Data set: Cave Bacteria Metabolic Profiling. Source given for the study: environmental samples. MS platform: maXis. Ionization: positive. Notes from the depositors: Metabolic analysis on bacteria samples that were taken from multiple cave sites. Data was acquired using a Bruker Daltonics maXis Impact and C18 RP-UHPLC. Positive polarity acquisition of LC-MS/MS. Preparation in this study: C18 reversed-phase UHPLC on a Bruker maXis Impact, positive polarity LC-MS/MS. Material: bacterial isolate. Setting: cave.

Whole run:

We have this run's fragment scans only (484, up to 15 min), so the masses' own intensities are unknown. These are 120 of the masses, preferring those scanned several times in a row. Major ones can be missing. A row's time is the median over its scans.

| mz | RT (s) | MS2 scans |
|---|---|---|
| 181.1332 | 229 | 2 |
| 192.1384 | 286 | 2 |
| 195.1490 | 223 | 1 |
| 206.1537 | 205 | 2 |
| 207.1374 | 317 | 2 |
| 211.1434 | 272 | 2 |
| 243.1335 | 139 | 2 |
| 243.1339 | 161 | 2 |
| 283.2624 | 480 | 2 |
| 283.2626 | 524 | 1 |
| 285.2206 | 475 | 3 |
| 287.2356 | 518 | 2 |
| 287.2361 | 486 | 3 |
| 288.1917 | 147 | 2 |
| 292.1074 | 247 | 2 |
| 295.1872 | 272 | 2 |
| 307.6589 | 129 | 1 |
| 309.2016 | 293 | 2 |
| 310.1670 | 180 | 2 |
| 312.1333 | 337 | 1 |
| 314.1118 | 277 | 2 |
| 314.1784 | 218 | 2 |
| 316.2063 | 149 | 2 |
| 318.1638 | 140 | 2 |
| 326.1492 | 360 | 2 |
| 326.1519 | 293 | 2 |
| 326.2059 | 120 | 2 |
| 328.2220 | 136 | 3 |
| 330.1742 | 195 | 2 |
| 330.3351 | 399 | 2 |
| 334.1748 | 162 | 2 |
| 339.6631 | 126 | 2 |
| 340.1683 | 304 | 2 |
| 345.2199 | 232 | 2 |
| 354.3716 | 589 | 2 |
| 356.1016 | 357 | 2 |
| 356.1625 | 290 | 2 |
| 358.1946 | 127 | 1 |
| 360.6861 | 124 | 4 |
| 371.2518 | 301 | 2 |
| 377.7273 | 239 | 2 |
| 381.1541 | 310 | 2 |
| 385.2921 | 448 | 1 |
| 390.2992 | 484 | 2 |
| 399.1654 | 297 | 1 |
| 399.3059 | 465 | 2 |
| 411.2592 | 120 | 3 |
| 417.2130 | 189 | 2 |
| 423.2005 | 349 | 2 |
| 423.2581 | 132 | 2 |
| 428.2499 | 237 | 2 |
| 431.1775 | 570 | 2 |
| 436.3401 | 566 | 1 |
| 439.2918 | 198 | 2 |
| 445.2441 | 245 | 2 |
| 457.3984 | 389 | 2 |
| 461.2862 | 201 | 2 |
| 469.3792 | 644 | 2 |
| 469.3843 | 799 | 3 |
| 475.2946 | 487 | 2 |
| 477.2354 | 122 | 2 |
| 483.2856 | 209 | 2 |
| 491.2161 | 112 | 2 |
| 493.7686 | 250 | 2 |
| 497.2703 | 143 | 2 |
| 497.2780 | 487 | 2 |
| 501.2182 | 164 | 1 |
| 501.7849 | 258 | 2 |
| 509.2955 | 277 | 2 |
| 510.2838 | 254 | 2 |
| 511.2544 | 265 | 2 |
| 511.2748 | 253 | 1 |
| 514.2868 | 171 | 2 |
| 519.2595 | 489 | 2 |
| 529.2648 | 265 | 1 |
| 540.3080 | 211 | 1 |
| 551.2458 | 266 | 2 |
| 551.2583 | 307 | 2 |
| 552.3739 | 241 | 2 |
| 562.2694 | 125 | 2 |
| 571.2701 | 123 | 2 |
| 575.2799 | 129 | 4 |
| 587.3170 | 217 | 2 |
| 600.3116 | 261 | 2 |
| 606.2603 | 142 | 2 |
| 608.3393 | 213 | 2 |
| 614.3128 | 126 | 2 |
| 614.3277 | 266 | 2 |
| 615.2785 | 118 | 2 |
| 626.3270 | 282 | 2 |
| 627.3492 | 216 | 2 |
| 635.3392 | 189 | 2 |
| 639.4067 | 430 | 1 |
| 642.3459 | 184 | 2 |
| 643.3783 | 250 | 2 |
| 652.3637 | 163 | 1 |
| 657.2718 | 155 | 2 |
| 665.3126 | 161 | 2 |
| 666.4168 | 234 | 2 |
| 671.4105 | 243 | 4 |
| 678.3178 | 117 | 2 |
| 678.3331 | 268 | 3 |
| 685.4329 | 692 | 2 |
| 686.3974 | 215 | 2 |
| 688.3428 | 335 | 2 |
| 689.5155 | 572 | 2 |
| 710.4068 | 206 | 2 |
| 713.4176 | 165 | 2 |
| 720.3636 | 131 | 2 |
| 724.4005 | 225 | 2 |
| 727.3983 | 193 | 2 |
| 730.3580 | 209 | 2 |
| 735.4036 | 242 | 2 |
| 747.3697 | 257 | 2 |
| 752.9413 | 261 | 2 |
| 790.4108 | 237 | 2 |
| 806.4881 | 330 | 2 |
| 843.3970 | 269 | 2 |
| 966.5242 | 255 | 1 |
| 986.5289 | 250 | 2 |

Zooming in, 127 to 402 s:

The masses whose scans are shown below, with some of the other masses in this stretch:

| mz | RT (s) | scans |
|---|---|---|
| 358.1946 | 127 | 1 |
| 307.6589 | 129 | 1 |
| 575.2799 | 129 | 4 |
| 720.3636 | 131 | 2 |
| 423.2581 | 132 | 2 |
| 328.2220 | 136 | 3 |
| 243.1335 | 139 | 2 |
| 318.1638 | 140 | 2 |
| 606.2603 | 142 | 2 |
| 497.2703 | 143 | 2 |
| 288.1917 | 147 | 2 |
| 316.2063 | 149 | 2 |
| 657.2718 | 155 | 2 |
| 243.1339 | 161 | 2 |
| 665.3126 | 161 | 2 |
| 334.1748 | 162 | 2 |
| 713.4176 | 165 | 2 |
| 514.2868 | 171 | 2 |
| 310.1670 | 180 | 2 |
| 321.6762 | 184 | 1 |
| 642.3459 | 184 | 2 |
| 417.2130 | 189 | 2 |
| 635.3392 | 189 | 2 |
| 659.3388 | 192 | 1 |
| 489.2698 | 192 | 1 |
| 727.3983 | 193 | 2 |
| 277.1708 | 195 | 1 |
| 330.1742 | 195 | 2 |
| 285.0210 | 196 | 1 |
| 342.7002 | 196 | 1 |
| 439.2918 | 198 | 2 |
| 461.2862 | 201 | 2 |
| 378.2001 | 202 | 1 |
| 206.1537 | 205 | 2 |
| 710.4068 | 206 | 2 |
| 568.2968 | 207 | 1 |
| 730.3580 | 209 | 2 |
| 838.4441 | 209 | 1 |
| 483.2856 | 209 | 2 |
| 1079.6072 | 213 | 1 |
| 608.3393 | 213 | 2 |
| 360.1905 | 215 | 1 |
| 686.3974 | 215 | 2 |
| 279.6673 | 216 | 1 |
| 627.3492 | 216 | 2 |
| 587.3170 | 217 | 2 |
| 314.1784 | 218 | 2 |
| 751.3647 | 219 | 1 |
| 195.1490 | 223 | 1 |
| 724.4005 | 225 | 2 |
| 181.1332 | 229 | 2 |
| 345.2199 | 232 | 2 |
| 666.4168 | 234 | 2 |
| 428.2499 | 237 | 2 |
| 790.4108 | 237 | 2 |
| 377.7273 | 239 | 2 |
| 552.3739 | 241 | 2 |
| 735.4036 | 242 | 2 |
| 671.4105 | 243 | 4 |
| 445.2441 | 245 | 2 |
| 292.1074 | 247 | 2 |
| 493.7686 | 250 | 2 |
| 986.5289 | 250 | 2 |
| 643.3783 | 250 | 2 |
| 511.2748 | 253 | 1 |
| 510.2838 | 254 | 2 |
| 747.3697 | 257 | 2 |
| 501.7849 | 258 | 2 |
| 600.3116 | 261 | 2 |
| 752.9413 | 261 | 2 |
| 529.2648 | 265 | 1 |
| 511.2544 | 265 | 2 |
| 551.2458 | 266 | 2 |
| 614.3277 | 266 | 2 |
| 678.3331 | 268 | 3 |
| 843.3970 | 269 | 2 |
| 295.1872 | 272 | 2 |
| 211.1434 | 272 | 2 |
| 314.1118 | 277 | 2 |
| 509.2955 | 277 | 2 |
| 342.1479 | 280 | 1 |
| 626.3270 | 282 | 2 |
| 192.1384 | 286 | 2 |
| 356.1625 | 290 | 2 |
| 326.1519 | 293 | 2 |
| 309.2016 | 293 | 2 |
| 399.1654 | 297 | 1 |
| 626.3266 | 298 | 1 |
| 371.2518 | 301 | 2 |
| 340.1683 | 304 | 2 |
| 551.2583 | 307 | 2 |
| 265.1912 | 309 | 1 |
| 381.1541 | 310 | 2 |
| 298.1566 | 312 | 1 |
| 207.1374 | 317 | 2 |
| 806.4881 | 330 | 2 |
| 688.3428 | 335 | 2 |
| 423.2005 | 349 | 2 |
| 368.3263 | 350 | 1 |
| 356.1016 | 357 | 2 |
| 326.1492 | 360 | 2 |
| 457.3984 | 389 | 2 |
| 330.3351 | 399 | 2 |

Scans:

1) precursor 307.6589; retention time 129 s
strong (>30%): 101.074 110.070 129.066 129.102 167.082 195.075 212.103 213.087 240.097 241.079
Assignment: Not annotated.

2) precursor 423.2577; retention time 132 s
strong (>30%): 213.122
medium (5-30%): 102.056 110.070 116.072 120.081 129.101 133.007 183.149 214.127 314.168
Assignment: C21H35N4O5+; most likely C21H34N4O5 as [M+H]+. No structure assigned. A better scan would help confirm this. Confidence 0.80.

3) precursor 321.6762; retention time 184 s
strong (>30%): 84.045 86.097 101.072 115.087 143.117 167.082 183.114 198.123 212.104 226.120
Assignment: By mass alone: 115.087 C5H11N2O+, 101.072 C4H9N2O+, 86.097 C5H12N+.

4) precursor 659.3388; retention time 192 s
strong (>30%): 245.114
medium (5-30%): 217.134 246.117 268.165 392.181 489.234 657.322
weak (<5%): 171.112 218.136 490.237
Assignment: Assigned product ions: 268.165 C13H22N3O3+, 217.134 C13H17N2O+. Likely CC(NC(=O)C(N)C(C)C)C(=O)N1CCCC1C(=O)NC(Cc1ccccc1)C(=O)N1CCCC1C(=O)NC(CCC(=O)O)C(=O)O or a close isomer (C32H46N6O9, [M+H]+). Confidence 0.80.

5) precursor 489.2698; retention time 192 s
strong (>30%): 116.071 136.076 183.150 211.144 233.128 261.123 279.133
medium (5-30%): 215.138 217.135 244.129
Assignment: Assigned ions: 244.129 C10H18N3O4+, 233.128 C13H17N2O2+, 211.144 C11H19N2O2+, 183.150 C10H19N2O+, 136.076 C8H10NO+, 116.071 C5H10NO2+. [M+H]+ of C25H36N4O6; a weak lead is CC(C)CC(N)C(=O)N1CCCC1C(=O)NC(Cc1ccc(O)cc1)C(=O)N1CCCC1C(=O)O or something close to it. Confidence 0.52. Likely class: Polypeptides.
Ranked candidates for C25H36N4O6 [M+H]+: CC(C)CC(N)C(=O)N1CCCC1C(=O)NC(Cc1ccc(O)cc1)C(=O)N1CCCC1C(=O)O: 0.34; CCC(C)C(N)C(=O)N1CCCC1C(=O)NC(Cc1ccc(O)cc1)C(=O)N1CCCC1C(=O)O (in silico): 0.06; something else: 0.60

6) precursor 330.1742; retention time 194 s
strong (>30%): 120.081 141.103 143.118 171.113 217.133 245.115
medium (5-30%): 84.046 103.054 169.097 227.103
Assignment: By mass alone: 84.046 C4H6NO+.

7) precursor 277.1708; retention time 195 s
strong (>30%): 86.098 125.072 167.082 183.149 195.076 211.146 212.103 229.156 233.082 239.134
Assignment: By mass alone: 86.098 C5H12N+.

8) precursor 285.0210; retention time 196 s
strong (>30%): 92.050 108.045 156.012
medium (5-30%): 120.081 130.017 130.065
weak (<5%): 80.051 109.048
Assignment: Fragments: 156.012 C6H6NO2S+, 130.065 C9H8N+, 130.017 C4H5ClN3+, 120.081 C8H10N+, 108.045 C6H6NO+, 92.050 C6H6N+. Likely Sulfachloropyridazine, Nc1ccc(S(=O)(=O)Nc2ccc(Cl)nn2)cc1 (C10H9ClN4O2S, [M+H]+). Confidence 0.86.
Ranked candidates for C10H9ClN4O2S [M+H]+: Sulfachloropyridazine, Nc1ccc(S(=O)(=O)Nc2ccc(Cl)nn2)cc1: 0.86; Sulfaclozine, Nc1ccc(S(=O)(=O)Nc2cncc(Cl)n2)cc1: 0.04; something else: 0.10

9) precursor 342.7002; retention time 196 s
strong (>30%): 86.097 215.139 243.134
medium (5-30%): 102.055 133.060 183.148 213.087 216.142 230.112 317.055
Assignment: By mass alone: 102.055 C4H8NO2+, 86.097 C5H12N+.

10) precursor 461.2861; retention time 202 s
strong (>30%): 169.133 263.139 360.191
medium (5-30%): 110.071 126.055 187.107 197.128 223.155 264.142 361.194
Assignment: Formula candidates: C22H41N2O8+, score 0.12.

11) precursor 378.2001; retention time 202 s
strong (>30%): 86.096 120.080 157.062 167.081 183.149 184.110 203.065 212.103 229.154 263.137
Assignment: By mass alone: 86.096 C5H12N+.

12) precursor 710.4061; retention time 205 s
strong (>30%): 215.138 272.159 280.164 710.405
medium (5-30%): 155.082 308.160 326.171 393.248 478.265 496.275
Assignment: Fragments: 215.138 C10H19N2O3+, 155.082 C7H11N2O2+. [M+H]+ of C33H55N7O10; a weak lead is CC(C)CC(NC(=O)C(NC(=O)C1CCCN1C(=O)C(N)CCC(=O)O)C(C)C)C(=O)NCC(=O)N1CCCC1C(=O)NC(C(=O)O)C(C)C or something close to it. Confidence 0.66. Likely class: Polypeptides.

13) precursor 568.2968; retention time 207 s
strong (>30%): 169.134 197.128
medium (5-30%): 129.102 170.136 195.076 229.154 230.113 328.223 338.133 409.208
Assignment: C26H42N5O9+; most likely C26H41N5O9 as [M+H]+. No structure assigned. Confidence 0.77.

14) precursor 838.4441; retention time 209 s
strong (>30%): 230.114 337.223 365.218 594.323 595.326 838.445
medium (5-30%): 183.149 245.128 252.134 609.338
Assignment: [M+H]+ of C41H59N9O10; a weak lead is CCC(C)C(NC(=O)C1CCCN1C(=O)CNC(=O)C1CCCN1C(=O)C(Cc1ccccc1)NC(=O)C1CCCN1)C(=O)N1CCCC1C(=O)NC(CC(N)=O)C(=O)O or something close to it. Confidence 0.52.

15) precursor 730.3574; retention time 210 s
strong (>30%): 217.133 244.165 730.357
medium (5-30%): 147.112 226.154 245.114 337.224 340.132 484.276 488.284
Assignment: C35H52N7O8S+; most likely C35H51N7O8S as [M+H]+. No structure assigned. Confidence 0.85. Likely class: Carboxylic acids and derivatives. A better scan would help confirm this.

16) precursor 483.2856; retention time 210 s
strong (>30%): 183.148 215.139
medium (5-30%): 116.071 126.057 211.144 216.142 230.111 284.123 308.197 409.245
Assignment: By mass alone: 126.057 C6H8NO2+, 116.071 C5H10NO2+.

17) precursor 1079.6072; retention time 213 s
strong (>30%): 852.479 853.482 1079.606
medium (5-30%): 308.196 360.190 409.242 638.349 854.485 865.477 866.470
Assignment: [M+H]+ of C49H82N12O15; a weak lead is CCC(C)C(NC(=O)C(N)CC(N)=O)C(=O)N1CCCC1C(=O)N1CCCC1C(=O)NC(CC(C)C)C(=O)NC(C(=O)NC(CCC(N)=O)C(=O)NC(C(=O)N1CCCC1C(=O)NC(C(=O)O)C(C)C)C(C)O)C(C)O or something close to it. Confidence 0.51. Likely class: Polypeptides.
Ranked candidates for C49H82N12O15 [M+H]+: CCC(C)C(NC(=O)C(N)CC(N)=O)C(=O)N1CCCC1C(=O)N1CCCC1C(=O)NC(CC(C)C)C(=O)NC(C(=O)NC(CCC(N)=O)C(=O)NC(C(=O)N1CCCC1C(=O)NC(C(=O)O)C(C)C)C(C)O)C(C)O: 0.34; CC(C)CC(NC(=O)C1CCCN1C(=O)C1CCCN1C(=O)C(CC(C)C)NC(=O)C(N)CC(N)=O)C(=O)NC(C(=O)NC(CCC(N)=O)C(=O)NC(C(=O)N1CCCC1C(=O)NC(C(=O)O)C(C)C)C(C)O)C(C)O (in silico): 0.03; something else: 0.63

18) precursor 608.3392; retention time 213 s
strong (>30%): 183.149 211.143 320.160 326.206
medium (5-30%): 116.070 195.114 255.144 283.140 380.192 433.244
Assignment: Peaks explained: 211.143 C11H19N2O2+, 195.114 C10H15N2O2+, 183.149 C10H19N2O+. C28H46N7O8+; most likely C28H45N7O8 as [M+H]+. No structure assigned. Confidence 0.86.

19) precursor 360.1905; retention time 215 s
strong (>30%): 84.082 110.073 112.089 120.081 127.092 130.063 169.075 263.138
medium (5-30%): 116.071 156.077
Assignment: By mass alone: 116.071 C5H10NO2+, 84.082 C5H10N+.

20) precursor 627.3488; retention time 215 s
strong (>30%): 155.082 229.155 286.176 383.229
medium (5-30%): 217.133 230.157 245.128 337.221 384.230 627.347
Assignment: Likely Isoleucine, L-prolyl-phenylalanyl-prolylglycyl-prolyl-, CCC(C)C(NC(=O)C1CCCN1C(=O)CNC(=O)C1CCCN1C(=O)C(Cc1ccccc1)NC(=O)C1CCCN1)C(=O)O or a close isomer (C32H46N6O7, [M+H]+). Confidence 0.70. Likely class: Polypeptides.

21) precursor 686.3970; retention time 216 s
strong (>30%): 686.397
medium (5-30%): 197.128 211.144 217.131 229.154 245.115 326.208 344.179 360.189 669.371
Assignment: Mass differences fit NH3 to 669.371. [M+H]+ of C33H51N9O7; a weak lead is CCC(C)C(NC(=O)C1CCCN1C(=O)C(Cc1ccccc1)NC(=O)C1CCCN1C(=O)CNC(=O)C(N)CCCNC(=N)N)C(=O)O or something close to it. Confidence 0.59. Likely class: Polypeptides. A better scan would help confirm this.

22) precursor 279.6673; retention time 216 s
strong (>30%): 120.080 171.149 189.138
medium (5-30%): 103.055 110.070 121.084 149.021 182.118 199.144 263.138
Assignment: Unassigned.

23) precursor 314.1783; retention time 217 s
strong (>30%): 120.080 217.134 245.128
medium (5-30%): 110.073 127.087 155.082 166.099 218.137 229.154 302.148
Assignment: No confident match or formula.

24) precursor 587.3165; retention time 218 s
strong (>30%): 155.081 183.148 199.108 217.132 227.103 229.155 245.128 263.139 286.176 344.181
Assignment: C29H43N6O7+; most likely C29H42N6O7 as [M+H]+. No structure assigned. A better scan would help confirm this. Confidence 0.90.

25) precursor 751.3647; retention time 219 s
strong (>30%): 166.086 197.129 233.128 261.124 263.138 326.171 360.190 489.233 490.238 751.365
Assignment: Peaks explained: 263.138 C14H19N2O3+, 261.124 C14H17N2O3+, 233.128 C13H17N2O2+, 197.129 C10H17N2O2+. Likely CC(C)C(NC(=O)C1CCCN1C(=O)C(N)Cc1ccc(O)cc1)C(=O)NC(CCC(=O)O)C(=O)N1CCCC1C(=O)NC(Cc1ccccc1)C(=O)O or a close isomer (C38H50N6O10, [M+H]+). Confidence 0.77.

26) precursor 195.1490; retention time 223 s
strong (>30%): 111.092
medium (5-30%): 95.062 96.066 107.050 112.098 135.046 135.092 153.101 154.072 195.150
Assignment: Mass differences fit C3H6 to 153.101. Fragments: 153.101 C8H13N2O+, 111.092 C6H11N2+, 107.050 C7H7O+, 95.062 C5H7N2+. Tentative composition C11H19N2O+. Confidence 0.69.

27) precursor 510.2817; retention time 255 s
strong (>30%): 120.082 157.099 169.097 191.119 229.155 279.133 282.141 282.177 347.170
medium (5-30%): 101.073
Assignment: By mass alone: 101.073 C4H9N2O+.

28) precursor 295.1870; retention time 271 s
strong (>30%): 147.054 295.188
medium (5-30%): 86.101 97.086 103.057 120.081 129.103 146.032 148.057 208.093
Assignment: No confident match or formula.

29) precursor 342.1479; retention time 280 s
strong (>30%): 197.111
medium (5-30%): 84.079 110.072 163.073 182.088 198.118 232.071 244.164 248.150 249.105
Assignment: By mass alone: 84.079 C5H10N+.

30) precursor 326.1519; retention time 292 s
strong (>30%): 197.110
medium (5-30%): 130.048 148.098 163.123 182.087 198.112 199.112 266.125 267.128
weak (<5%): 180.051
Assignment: Mass differences fit C5H7NO3 to 197.110. Assigned ions: 197.110 C10H17N2S+, 163.123 C10H15N2+, 148.098 C6H14NO3+. Tentative composition C15H24N3O3S+. Confidence 0.61.

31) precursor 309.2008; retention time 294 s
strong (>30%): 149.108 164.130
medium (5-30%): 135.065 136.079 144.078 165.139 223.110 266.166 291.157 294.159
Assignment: Formula candidates: C13H29N2O6+, score 0.54. Top candidate: [M+H]+ of C13H28N2O6. If C13H29N2O6+: fragment formulas: 165.139 C10H17N2+, 164.130 C7H18NO3+, 149.108 C9H13N2+.

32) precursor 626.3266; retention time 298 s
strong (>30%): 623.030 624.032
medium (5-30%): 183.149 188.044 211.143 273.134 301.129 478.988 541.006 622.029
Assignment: Fragments: 211.143 C11H19N2O2+, 183.149 C10H19N2O+. C31H44N7O7+; most likely C31H43N7O7 as [M+H]+. No structure assigned. Much of the strong signal is not assigned to this ion.

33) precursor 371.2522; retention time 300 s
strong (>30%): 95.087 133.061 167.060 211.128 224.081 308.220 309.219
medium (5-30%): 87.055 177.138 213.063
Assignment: By mass alone: 95.087 C7H11+, 87.055 C3H7N2O+.

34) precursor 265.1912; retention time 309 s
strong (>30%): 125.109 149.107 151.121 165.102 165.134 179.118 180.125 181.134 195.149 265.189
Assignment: Assigned product ions: 195.149 C11H19N2O+, 179.118 C10H15N2O+, 149.107 C9H13N2+. Tentative composition C15H25N2O2+. Confidence 0.79.

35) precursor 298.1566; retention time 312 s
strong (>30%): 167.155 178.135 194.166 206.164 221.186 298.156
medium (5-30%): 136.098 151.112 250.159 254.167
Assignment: Mass differences fit CO2 to 254.167. By mass alone: 167.155 C10H19N2+. Formula candidates: C14H24N3O2S+, score 0.11.

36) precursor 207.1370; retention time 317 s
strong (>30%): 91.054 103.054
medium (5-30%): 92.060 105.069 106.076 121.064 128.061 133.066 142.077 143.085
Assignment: Fragments: 143.085 C11H11+, 133.066 C9H9O+, 121.064 C8H9O+, 105.069 C8H9+, 103.054 C8H7+, 91.054 C7H7+. Tentative composition C13H19O2+. Confidence 0.81.

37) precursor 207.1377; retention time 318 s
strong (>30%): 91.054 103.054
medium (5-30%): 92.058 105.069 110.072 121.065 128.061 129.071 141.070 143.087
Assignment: Fragments: 141.070 C11H9+, 129.071 C10H9+, 121.065 C8H9O+, 105.069 C8H9+, 103.054 C8H7+, 91.054 C7H7+. C13H19O2+; most likely C13H18O2 as [M+H]+. No structure assigned. Confidence 0.84.

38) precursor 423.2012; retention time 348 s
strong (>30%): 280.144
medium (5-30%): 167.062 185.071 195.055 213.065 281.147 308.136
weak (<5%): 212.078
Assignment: Assigned product ions: 280.144 C17H18N3O+, 213.065 C12H9N2O2+, 185.071 C11H9N2O+. [M+H]+ of C23H26N4O4; a weak lead is CC(C)CC(NC(=O)c1cc2c(cn1)[nH]c1ccccc12)C(=O)N1CCCC1C(=O)O or something close to it. Confidence 0.65.

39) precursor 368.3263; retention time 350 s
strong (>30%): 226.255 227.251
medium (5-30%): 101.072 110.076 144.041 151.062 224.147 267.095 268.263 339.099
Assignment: By mass alone: 101.072 C4H9N2O+.

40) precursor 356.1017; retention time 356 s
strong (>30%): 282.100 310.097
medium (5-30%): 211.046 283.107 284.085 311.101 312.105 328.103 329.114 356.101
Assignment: Mass differences fit CH2O2 to 310.097, C2H2O3 to 282.100. Assigned product ions: 310.097 C20H12N3O+, 284.085 C18H10N3O+. [M+H]+ of C21H13N3O3; a weak lead is Pityriacitrin B, O=C(O)c1cc2c([nH]c3ccccc32)c(C(=O)c2c[nH]c3ccccc23)n1 or something close to it. Confidence 0.50.
Ranked candidates for C21H13N3O3 [M+H]+: Pityriacitrin B, O=C(O)c1cc2c([nH]c3ccccc32)c(C(=O)c2c[nH]c3ccccc23)n1: 0.43; O=C(O)c1cc2c([nH]c3ccccc32)c(=O)c(-c2c[nH]c3ccccc23)n1: 0.10; something else: 0.47

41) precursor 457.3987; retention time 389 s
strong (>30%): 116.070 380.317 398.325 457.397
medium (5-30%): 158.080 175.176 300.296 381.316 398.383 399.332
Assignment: Mass differences fit C3H9N to 398.325. By mass alone: 116.070 C5H10NO2+. Formula candidates: C26H53N2O4+, score 0.08.

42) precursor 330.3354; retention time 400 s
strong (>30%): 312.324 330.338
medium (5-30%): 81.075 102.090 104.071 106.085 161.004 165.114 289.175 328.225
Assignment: Mass differences fit H2O to 312.324. Tentative composition C20H44NO2+. A better scan would help confirm this.

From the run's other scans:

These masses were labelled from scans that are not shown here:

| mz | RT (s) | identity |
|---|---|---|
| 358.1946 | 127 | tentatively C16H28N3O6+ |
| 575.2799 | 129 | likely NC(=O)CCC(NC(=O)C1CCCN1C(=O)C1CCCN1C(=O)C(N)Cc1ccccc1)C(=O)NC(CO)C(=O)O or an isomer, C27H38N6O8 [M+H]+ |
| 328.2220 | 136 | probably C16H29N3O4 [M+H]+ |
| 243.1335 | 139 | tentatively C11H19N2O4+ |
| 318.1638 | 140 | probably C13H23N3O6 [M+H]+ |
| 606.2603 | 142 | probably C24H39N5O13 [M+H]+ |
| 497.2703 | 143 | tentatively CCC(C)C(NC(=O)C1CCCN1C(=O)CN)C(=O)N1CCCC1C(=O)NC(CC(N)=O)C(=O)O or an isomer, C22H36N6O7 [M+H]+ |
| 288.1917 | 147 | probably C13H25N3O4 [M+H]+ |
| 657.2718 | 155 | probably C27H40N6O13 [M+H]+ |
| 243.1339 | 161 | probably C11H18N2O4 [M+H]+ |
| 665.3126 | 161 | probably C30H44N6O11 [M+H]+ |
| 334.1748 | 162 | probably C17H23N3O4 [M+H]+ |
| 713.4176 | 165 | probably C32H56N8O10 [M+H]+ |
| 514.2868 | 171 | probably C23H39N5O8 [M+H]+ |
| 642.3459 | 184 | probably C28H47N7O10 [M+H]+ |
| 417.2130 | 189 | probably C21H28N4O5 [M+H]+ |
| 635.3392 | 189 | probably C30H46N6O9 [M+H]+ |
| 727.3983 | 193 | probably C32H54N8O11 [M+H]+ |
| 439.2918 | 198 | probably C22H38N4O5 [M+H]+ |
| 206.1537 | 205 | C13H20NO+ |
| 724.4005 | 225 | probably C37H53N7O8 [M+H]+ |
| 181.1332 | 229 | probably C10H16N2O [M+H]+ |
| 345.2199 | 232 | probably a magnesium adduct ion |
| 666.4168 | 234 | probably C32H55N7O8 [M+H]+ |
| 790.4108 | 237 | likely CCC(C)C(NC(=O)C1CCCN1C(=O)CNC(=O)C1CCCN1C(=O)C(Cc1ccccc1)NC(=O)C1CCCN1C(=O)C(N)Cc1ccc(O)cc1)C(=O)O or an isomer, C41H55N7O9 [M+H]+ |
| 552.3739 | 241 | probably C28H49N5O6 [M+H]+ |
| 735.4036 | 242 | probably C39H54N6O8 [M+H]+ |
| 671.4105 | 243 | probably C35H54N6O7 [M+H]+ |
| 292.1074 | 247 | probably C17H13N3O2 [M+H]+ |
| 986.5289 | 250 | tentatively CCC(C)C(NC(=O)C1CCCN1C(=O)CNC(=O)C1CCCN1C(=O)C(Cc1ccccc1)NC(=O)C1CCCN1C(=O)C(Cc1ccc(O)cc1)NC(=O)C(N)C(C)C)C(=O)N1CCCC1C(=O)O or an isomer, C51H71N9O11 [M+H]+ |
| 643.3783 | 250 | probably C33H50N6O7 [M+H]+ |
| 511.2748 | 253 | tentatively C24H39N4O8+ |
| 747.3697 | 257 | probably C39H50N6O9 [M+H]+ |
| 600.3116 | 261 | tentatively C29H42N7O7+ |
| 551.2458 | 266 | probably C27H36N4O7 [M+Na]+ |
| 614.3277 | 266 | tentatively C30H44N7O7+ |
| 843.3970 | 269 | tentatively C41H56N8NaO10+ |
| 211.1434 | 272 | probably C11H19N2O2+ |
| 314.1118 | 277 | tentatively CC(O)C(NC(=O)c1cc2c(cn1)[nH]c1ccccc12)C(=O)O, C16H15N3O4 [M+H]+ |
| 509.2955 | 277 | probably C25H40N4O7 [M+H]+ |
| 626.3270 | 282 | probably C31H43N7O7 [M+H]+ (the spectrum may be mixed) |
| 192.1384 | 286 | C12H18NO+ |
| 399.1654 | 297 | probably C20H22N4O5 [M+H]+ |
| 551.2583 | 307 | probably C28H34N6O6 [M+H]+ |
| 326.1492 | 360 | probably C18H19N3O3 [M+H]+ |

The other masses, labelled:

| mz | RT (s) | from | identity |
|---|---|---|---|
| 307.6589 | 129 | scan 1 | unknown |
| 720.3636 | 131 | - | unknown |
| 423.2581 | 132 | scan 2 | probably C21H34N4O5 [M+H]+ |
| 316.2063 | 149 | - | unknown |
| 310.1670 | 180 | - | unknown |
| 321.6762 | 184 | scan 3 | unknown |
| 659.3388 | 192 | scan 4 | likely CC(NC(=O)C(N)C(C)C)C(=O)N1CCCC1C(=O)NC(Cc1ccccc1)C(=O)N1CCCC1C(=O)NC(CCC(=O)O)C(=O)O or an isomer, C32H46N6O9 [M+H]+ |
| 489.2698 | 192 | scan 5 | tentatively CC(C)CC(N)C(=O)N1CCCC1C(=O)NC(Cc1ccc(O)cc1)C(=O)N1CCCC1C(=O)O or an isomer, C25H36N4O6 [M+H]+ |
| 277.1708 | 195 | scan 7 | unknown |
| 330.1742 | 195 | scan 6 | unknown |
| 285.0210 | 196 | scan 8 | likely Sulfachloropyridazine, C10H9ClN4O2S [M+H]+, often an added standard |
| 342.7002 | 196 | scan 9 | unknown |
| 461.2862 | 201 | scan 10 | unknown |
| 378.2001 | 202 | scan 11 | unknown |
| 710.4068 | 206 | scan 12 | tentatively CC(C)CC(NC(=O)C(NC(=O)C1CCCN1C(=O)C(N)CCC(=O)O)C(C)C)C(=O)NCC(=O)N1CCCC1C(=O)NC(C(=O)O)C(C)C or an isomer, C33H55N7O10 [M+H]+ |
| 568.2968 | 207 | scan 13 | probably C26H41N5O9 [M+H]+ |
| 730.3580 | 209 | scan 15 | probably C35H51N7O8S [M+H]+ |
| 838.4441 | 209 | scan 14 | tentatively CCC(C)C(NC(=O)C1CCCN1C(=O)CNC(=O)C1CCCN1C(=O)C(Cc1ccccc1)NC(=O)C1CCCN1)C(=O)N1CCCC1C(=O)NC(CC(N)=O)C(=O)O or an isomer, C41H59N9O10 [M+H]+ |
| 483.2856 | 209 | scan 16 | unknown |
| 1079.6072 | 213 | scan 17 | tentatively CCC(C)C(NC(=O)C(N)CC(N)=O)C(=O)N1CCCC1C(=O)N1CCCC1C(=O)NC(CC(C)C)C(=O)NC(C(=O)NC(CCC(N)=O)C(=O)NC(C(=O)N1CCCC1C(=O)NC(C(=O)O)C(C)C)C(C)O)C(C)O or an isomer, C49H82N12O15 [M+H]+ |
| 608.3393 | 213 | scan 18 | probably C28H45N7O8 [M+H]+ |
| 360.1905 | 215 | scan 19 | unknown |
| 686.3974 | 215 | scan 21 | tentatively CCC(C)C(NC(=O)C1CCCN1C(=O)C(Cc1ccccc1)NC(=O)C1CCCN1C(=O)CNC(=O)C(N)CCCNC(=N)N)C(=O)O or an isomer, C33H51N9O7 [M+H]+ |
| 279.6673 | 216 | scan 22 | unknown |
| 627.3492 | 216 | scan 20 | likely Isoleucine, L-prolyl-phenylalanyl-prolylglycyl-prolyl- or an isomer, C32H46N6O7 [M+H]+ |
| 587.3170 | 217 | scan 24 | probably C29H42N6O7 [M+H]+ |
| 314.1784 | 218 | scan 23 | unknown |
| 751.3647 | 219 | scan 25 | likely CC(C)C(NC(=O)C1CCCN1C(=O)C(N)Cc1ccc(O)cc1)C(=O)NC(CCC(=O)O)C(=O)N1CCCC1C(=O)NC(Cc1ccccc1)C(=O)O or an isomer, C38H50N6O10 [M+H]+ |
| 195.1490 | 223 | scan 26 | tentatively C11H19N2O+ |
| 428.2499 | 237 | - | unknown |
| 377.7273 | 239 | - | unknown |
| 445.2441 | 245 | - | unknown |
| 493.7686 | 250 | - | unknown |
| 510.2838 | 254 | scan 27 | unknown |
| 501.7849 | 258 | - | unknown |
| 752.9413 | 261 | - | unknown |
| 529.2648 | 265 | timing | probably [M+H]+ of the molecule that gives 551.2458 (C27H36N4O7) |
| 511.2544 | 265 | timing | probably [M+H-H2O]+ of the molecule that gives 551.2458 (C27H36N4O7) |
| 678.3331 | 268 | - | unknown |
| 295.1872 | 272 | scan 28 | unknown |
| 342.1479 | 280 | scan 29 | unknown |
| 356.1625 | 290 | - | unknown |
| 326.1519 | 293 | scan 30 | tentatively C15H24N3O3S+ |
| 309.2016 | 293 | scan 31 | unknown |
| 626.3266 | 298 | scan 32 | probably C31H43N7O7 [M+H]+ (the spectrum may be mixed) |
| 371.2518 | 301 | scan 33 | unknown |
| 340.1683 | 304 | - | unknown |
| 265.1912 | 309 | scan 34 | tentatively C15H25N2O2+ |
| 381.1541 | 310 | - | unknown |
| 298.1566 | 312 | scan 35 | unknown |
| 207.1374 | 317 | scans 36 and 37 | probably C13H18O2 [M+H]+ |
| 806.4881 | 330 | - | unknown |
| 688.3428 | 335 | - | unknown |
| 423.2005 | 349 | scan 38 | tentatively CC(C)CC(NC(=O)c1cc2c(cn1)[nH]c1ccccc12)C(=O)N1CCCC1C(=O)O or an isomer, C23H26N4O4 [M+H]+ |
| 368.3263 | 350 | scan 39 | unknown |
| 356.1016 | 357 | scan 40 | tentatively Pityriacitrin B or an isomer, C21H13N3O3 [M+H]+ |
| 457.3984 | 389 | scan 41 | unknown |
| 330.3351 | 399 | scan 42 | tentatively C20H44NO2+ |

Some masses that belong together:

- At 266 s, 3 masses probably come from one molecule, C27H36N4O7: 551.2458 [M+Na]+, 529.2648 [M+H]+ and 511.2544 [M+H-H2O]+.